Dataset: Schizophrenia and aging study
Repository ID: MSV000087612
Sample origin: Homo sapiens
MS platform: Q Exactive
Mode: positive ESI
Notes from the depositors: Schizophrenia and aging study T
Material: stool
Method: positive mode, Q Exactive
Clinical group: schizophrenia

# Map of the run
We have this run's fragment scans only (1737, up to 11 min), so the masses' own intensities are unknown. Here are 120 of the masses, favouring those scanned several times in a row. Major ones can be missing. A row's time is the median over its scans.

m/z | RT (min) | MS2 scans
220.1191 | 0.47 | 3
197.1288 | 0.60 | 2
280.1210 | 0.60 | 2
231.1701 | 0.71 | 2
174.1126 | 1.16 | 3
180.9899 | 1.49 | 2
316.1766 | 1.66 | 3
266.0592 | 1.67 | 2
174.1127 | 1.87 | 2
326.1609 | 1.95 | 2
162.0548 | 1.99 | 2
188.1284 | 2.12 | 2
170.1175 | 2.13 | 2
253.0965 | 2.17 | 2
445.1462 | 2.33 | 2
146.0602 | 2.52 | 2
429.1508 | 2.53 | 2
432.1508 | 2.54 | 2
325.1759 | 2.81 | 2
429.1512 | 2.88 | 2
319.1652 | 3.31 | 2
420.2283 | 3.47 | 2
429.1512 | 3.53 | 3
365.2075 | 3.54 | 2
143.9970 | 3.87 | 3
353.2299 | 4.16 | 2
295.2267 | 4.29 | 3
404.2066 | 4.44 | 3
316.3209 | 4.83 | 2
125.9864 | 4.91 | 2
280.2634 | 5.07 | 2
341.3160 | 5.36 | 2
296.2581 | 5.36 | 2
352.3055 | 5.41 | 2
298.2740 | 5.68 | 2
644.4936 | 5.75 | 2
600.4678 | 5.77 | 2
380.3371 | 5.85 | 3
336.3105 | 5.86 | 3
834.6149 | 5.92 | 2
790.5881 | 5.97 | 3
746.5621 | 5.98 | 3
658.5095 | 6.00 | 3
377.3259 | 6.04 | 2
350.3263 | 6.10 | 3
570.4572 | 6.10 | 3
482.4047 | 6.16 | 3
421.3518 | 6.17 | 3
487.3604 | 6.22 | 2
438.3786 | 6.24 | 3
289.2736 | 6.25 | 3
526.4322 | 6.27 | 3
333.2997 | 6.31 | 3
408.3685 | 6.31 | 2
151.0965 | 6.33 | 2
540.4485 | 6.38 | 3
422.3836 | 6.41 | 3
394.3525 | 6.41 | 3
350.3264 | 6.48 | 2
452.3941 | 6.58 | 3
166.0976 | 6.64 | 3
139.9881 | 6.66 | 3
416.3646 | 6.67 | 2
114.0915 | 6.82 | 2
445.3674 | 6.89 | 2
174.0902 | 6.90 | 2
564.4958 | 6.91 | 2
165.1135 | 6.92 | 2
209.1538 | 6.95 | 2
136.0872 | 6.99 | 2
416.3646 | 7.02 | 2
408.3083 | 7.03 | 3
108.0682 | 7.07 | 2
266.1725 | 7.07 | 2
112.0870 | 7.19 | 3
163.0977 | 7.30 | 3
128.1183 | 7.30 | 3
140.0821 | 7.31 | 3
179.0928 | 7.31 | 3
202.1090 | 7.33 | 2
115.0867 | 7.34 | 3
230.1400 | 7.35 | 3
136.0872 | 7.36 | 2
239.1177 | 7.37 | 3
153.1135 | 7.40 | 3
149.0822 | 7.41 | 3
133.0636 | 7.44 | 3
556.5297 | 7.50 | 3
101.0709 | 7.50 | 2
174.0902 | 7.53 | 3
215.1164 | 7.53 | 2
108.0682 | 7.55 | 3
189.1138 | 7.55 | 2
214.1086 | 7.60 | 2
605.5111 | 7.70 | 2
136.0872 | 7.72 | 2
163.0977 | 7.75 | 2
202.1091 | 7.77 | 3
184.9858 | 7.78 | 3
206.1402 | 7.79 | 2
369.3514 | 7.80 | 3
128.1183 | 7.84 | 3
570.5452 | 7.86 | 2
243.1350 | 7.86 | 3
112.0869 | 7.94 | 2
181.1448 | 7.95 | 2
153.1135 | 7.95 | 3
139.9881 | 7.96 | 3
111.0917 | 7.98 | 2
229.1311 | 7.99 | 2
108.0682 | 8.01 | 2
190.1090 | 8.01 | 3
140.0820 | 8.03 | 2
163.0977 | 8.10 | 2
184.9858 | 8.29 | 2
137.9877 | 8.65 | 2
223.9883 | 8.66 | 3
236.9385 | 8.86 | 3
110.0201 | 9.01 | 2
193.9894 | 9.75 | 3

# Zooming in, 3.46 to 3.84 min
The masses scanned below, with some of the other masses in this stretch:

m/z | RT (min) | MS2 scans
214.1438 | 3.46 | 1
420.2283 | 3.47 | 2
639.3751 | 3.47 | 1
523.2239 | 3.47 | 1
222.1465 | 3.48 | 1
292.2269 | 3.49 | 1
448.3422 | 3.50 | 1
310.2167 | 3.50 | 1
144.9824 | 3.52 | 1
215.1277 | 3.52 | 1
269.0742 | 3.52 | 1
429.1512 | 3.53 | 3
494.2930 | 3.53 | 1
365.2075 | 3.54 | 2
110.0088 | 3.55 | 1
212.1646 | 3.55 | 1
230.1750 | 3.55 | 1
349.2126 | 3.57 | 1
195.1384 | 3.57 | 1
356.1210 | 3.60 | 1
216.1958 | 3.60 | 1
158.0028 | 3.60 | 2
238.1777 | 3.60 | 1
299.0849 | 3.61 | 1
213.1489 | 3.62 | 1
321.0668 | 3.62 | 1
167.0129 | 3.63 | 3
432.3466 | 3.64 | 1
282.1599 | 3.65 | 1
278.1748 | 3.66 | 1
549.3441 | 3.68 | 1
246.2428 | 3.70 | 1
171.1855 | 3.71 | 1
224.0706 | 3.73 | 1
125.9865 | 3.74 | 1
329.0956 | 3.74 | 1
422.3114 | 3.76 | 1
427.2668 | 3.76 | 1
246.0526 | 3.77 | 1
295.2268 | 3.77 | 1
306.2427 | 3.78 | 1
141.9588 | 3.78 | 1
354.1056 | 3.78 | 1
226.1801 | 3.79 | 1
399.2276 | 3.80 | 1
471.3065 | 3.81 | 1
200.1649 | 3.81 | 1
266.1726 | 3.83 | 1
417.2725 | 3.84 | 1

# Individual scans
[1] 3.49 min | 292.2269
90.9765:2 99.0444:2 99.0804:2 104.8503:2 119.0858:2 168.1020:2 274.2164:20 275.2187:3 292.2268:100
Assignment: Likely formula C18H29NO2 ([M+H]+, ion C18H30NO2+). (p = 0.78).
Peak assignments:
  292.2268 C18H30NO2+ precursor
  274.2164 C18H28NO+ (H2O lost)
  168.1020 C9H14NO2+
  119.0858 C9H11+
  99.0804 C6H11O+
  99.0444 C5H7O2+
Candidates, with the chance of each:
  CC12CCC3C(CCC4NC(=O)CCC43C)C1CCC2O as [M+H]+: 0.13
  CN1C(=O)CCC2C3CCC4(C)C(O)CCC4C3CCC21 as [M+H]+: 0.05
  CC12CCC3C(CCC45CC34CCC5=O)C1CCC2O as [M+NH4]+: 0.04
  none of these: 0.78

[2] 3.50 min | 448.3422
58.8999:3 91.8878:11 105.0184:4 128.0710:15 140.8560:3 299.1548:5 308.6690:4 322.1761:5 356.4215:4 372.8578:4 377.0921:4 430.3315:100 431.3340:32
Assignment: The ion is C27H46NO4+. A better scan would help confirm this. (p = 0.98).
Peak assignments:
  430.3315 C27H44NO3+ (H2O lost)
  128.0710 C6H10NO2+

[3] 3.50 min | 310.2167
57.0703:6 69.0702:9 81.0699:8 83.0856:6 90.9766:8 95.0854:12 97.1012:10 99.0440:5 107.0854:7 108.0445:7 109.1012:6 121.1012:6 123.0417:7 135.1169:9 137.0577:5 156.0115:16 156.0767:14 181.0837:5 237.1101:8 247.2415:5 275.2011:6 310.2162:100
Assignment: Best ion formula, uncertain: C21H28NO+. This spectrum alone may not be enough to confirm it. (p = 0.61).
Peak assignments:
  310.2162 C21H28NO+ precursor
  135.1169 C10H15+
  121.1012 C9H13+
  109.1012 C8H13+
  108.0445 C6H6NO+
  107.0854 C8H11+
  97.1012 C7H13+
  95.0854 C7H11+
  83.0856 C6H11+
  81.0699 C6H9+
  69.0702 C5H9+
  57.0703 C4H9+

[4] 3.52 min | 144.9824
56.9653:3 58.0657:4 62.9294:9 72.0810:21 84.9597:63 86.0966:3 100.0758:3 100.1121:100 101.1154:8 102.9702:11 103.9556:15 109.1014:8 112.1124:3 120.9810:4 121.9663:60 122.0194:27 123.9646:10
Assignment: Reads as inorganic or metal-containing ion. (p = 0.80)

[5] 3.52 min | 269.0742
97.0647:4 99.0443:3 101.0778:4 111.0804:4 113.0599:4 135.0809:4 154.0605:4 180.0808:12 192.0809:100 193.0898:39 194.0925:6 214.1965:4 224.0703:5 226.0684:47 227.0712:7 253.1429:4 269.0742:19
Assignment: Likely formula C15H12N2OS ([M+H]+, ion C15H13N2OS+). (p = 0.79).
Peak assignments:
  269.0742 C15H13N2OS+ precursor
  226.0684 C14H12NS+ (HNCO lost)
  192.0809 C14H10N+ (CH3NOS lost)
  180.0808 C13H10N+ (C2H3NOS lost)

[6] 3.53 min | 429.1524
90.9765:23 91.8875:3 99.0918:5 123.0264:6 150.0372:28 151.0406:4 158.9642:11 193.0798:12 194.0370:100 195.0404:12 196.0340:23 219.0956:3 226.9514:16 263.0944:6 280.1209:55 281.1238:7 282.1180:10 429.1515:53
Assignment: Tentatively CSc1ccccc1C(=N)N1CCN(CCc2cc3c(cc2Cl)NC(=O)C3)CC1 or a related isomer (C22H25ClN4OS, [M+H]+). (p = 0.52). Likely class: Indoles and derivatives.
Peak assignments:
  429.1515 C22H26ClN4OS+ precursor
  280.1209 C14H19ClN3O+
  263.0944 C14H16ClN2O+
  196.0340 C13H8S+•
  194.0370 C10H9ClNO+
  193.0798 C10H13N2S+
  150.0372 C8H8NS+
  123.0264 C7H7S+
  99.0918 C5H11N2+
Candidates for C22H25ClN4OS [M+H]+, with the chance of each:
  CSc1ccccc1C(=N)N1CCN(CCc2cc3c(cc2Cl)NC(=O)C3)CC1: 0.35
  none of these: 0.65

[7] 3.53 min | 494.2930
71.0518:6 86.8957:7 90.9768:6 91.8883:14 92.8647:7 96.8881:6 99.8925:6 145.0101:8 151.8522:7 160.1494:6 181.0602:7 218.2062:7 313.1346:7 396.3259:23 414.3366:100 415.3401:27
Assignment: Likely formula C27H43NO5S ([M+H]+, ion C27H44NO5S+). (p = 0.76).
Peak assignments:
  414.3366 C27H44NO2+ (SO3 lost)
  396.3259 C27H42NO+ (H2O4S lost)
  145.0101 C9H5S+

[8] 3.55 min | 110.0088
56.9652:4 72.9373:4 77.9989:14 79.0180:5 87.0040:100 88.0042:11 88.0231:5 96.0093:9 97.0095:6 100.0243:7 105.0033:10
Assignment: Probably not a sample metabolite as such: magnesium adduct ion, MgC3H4NO2+. (p = 0.94)

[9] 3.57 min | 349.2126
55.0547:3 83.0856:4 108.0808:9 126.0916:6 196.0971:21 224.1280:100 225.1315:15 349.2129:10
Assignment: Best ion formula, uncertain: C19H29N2O4+. A better scan would help confirm this. (p = 0.65).
Peak assignments:
  349.2129 C19H29N2O4+ precursor
  224.1280 C12H18NO3+
  196.0971 C10H14NO3+
  126.0916 C7H12NO+
  108.0808 C7H10N+
  83.0856 C6H11+

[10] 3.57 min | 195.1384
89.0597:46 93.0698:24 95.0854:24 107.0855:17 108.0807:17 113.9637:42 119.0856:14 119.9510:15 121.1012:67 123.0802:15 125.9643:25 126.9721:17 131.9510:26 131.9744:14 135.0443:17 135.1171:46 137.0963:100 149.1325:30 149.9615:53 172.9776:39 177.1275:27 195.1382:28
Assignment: Likely formula C12H18O2 ([M+H]+, ion C12H19O2+). (p = 0.83).
Peak assignments:
  195.1382 C12H19O2+ precursor
  177.1275 C12H17O+ (H2O lost)
  149.1325 C11H17+ (CH2O2 lost)
  137.0963 C9H13O+ (C3H6O lost)
  135.1171 C10H15+ (C2H4O2 lost)
  123.0802 C8H11O+ (C4H8O lost)
  121.1012 C9H13+ (C3H6O2 lost)
  119.0856 C9H11+ (C3H8O2 lost)
  107.0855 C8H11+ (C4H8O2 lost)
  95.0854 C7H11+
  93.0698 C7H9+

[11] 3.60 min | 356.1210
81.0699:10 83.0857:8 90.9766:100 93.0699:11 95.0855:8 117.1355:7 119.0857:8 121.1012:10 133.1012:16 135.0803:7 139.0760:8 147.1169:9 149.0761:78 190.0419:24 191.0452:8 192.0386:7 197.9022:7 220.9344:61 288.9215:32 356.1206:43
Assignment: Best ion formula, uncertain: C21H20ClFNO+.

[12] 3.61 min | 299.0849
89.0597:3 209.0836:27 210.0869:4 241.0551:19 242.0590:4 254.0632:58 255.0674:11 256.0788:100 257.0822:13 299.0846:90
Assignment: Precursor loses HNCO to 256.0788, CH3NO to 254.0632. Candidate ion formulas, none certain: C16H15N2O2S+ 0.85; C10H16N2NaO7+ 0.15. Top candidate: [M+H]+ of C16H14N2O2S. If C16H15N2O2S+: assigned ions: 256.0788 C15H14NOS+, 254.0632 C15H12NOS+.

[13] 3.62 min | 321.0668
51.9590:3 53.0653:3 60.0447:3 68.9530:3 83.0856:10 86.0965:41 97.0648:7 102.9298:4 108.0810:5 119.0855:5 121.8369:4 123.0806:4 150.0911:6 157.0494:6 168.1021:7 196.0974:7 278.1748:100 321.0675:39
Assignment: Low-mass fragments fit 150.0911 C9H12NO+, 97.0648 C6H9O+, 86.0965 C5H12N+, 83.0856 C6H11+. Commonly read as 86.0965 (leucine or isoleucine immonium), though other structures fit.

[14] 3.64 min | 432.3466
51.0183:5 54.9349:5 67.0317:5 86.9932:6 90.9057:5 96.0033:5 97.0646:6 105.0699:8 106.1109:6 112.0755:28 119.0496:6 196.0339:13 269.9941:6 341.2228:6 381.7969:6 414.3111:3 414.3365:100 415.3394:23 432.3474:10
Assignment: Likely formula C27H45NO3 ([M+H]+, ion C27H46NO3+). A better scan would help confirm this. (p = 0.71).
Peak assignments:
  432.3474 C27H46NO3+ precursor
  414.3365 C27H44NO2+ (H2O lost)
  119.0496 C8H7O+
  112.0755 C6H10NO+
  105.0699 C8H9+
  97.0646 C6H9O+

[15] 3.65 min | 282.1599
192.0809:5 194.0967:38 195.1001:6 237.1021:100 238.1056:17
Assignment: Likely formula C17H19N3O ([M+H]+, ion C17H20N3O+). (p = 0.99). Likely class: Benzazepines.
Peak assignments:
  237.1021 C15H13N2O+ (C2H7N lost)
  194.0967 C14H12N+ (C3H8N2O lost)
  192.0809 C14H10N+ (C3H10N2O lost)
Candidates for C17H19N3O [M+H]+, with the chance of each:
  CN(C)C1Cc2ccccc2N(C(N)=O)c2ccccc21 (in silico): 0.14
  none of these: 0.86

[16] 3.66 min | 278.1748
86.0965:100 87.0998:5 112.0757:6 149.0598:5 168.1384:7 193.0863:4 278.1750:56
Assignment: The ion is C16H24NO3+. (p = 1.00).
Peak assignments:
  278.1750 C16H24NO3+ precursor
  168.1384 C10H18NO+
  149.0598 C9H9O2+
  112.0757 C6H10NO+
  86.0965 C5H12N+

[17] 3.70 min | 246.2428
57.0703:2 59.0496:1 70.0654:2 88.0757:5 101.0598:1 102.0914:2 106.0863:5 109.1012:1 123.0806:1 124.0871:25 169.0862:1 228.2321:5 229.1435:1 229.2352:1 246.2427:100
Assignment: The ion is C14H32NO2+.

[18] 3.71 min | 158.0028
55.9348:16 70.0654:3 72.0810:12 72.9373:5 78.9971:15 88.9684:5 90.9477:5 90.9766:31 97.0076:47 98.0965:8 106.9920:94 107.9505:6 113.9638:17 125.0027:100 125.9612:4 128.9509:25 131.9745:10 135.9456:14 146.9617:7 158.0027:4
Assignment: Unknown.

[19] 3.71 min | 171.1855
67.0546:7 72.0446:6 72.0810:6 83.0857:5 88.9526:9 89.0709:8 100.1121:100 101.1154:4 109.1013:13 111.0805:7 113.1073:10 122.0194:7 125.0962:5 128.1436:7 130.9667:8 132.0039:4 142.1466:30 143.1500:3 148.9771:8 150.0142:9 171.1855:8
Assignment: Likely formula C10H22N2 ([M+H]+, ion C10H23N2+). (p = 0.85).
Peak assignments:
  171.1855 C10H23N2+ precursor
  128.1436 C8H18N+ (C2H5N lost)
  113.1073 C6H13N2+ (C4H10 lost)
  100.1121 C6H14N+ (C4H9N lost)
  83.0857 C6H11+ (C4H12N2 lost)
  72.0810 C4H10N+ (C6H13N lost)
  67.0546 C5H7+

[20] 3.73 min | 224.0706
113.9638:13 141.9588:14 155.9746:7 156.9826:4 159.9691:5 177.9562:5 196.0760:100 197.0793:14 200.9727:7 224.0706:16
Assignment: Best ion formula, uncertain: C14H10NO2+. (p = 0.61).
Peak assignments:
  224.0706 C14H10NO2+ precursor
  196.0760 C13H10NO+ (CO lost)

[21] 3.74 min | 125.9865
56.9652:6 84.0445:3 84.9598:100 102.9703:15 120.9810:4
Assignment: Probably not a sample metabolite as such: calcium adduct ion, CaC3H4NO2+. (p = 0.65)

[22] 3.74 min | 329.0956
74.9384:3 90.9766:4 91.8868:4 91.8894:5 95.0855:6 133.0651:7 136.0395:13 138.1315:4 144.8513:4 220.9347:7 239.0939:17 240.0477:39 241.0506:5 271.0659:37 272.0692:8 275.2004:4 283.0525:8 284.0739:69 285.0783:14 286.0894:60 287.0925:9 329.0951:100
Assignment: Precursor loses HNCO to 286.0894, CH3NO to 284.0739. Candidate ion formulas, none certain: C17H17N2O3S+ 0.68. Top candidate: [M+H]+ of C17H16N2O3S. If C17H17N2O3S+: fragment formulas: 286.0894 C16H16NO2S+, 284.0739 C16H14NO2S+, 240.0477 C14H10NOS+, 136.0395 C7H6NO2+, 133.0651 C9H9O+, 95.0855 C7H11+.

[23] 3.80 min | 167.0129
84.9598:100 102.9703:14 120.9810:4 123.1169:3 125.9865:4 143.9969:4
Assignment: Reads as inorganic or metal-containing ion. (p = 0.80)

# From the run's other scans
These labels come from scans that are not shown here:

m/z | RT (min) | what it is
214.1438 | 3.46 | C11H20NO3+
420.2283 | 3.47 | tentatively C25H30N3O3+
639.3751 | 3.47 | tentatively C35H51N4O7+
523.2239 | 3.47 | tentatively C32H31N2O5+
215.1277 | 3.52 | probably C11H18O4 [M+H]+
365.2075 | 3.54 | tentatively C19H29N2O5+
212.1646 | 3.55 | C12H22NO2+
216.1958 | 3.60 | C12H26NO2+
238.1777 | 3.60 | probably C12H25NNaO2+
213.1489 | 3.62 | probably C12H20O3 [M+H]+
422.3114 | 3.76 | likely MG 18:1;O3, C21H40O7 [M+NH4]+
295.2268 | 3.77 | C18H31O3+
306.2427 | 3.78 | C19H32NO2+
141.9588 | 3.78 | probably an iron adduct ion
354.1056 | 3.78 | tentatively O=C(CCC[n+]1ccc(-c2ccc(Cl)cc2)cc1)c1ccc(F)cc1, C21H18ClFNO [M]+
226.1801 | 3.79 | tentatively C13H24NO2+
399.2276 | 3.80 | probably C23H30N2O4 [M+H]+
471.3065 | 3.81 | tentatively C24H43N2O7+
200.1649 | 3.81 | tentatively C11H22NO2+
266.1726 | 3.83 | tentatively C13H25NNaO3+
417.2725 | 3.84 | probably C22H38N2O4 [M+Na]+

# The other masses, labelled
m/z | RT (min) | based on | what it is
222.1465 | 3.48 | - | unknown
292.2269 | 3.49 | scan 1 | probably C18H29NO2 [M+H]+
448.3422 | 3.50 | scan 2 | probably C27H46NO4+
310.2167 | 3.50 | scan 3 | tentatively C21H28NO+
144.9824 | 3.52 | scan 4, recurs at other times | probably an inorganic or metal-containing ion (perhaps background, or a peak's tail)
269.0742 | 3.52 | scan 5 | probably C15H12N2OS [M+H]+
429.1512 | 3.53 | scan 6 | tentatively CSc1ccccc1C(=N)N1CCN(CCc2cc3c(cc2Cl)NC(=O)C3)CC1 or an isomer, C22H25ClN4OS [M+H]+
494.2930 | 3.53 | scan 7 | probably C27H43NO5S [M+H]+
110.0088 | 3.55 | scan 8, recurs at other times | probably a magnesium adduct ion (perhaps background, or a peak's tail)
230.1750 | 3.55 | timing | probably [M+NH4]+ of the molecule that gives 213.1489 (C12H20O3)
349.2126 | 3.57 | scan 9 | tentatively C19H29N2O4+
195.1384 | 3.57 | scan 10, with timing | probably [M+H-H2O]+ of the molecule that gives 213.1489 (C12H20O3)
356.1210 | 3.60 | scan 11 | tentatively C21H20ClFNO+
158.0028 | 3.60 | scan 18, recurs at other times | unknown (perhaps background, or a peak's tail)
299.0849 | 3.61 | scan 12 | unknown
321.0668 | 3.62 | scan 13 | unknown
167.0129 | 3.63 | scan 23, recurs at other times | probably an inorganic or metal-containing ion (perhaps background, or a peak's tail)
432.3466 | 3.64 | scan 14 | probably C27H45NO3 [M+H]+
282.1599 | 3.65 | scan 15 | probably C17H19N3O [M+H]+
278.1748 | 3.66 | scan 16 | C16H24NO3+
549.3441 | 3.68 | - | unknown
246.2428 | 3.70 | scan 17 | probably C14H32NO2+
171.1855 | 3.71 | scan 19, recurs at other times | probably C10H22N2 [M+H]+ (perhaps background, or a peak's tail)
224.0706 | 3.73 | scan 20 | tentatively C14H10NO2+
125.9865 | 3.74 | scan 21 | probably a calcium adduct ion
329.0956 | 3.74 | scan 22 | unknown
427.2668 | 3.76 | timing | probably [M+Na]+ of the molecule that gives 422.3114 (likely MG 18:1;O3)
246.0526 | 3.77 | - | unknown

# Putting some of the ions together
- At 3.62 min, 3 masses probably come from one molecule, C12H20O3: 213.1489 [M+H]+, 230.1750 [M+NH4]+ and 195.1384 [M+H-H2O]+.
- At 3.76 min, 2 masses probably come from one molecule, likely MG 18:1;O3 (C21H40O7): 422.3114 [M+NH4]+ and 427.2668 [M+Na]+.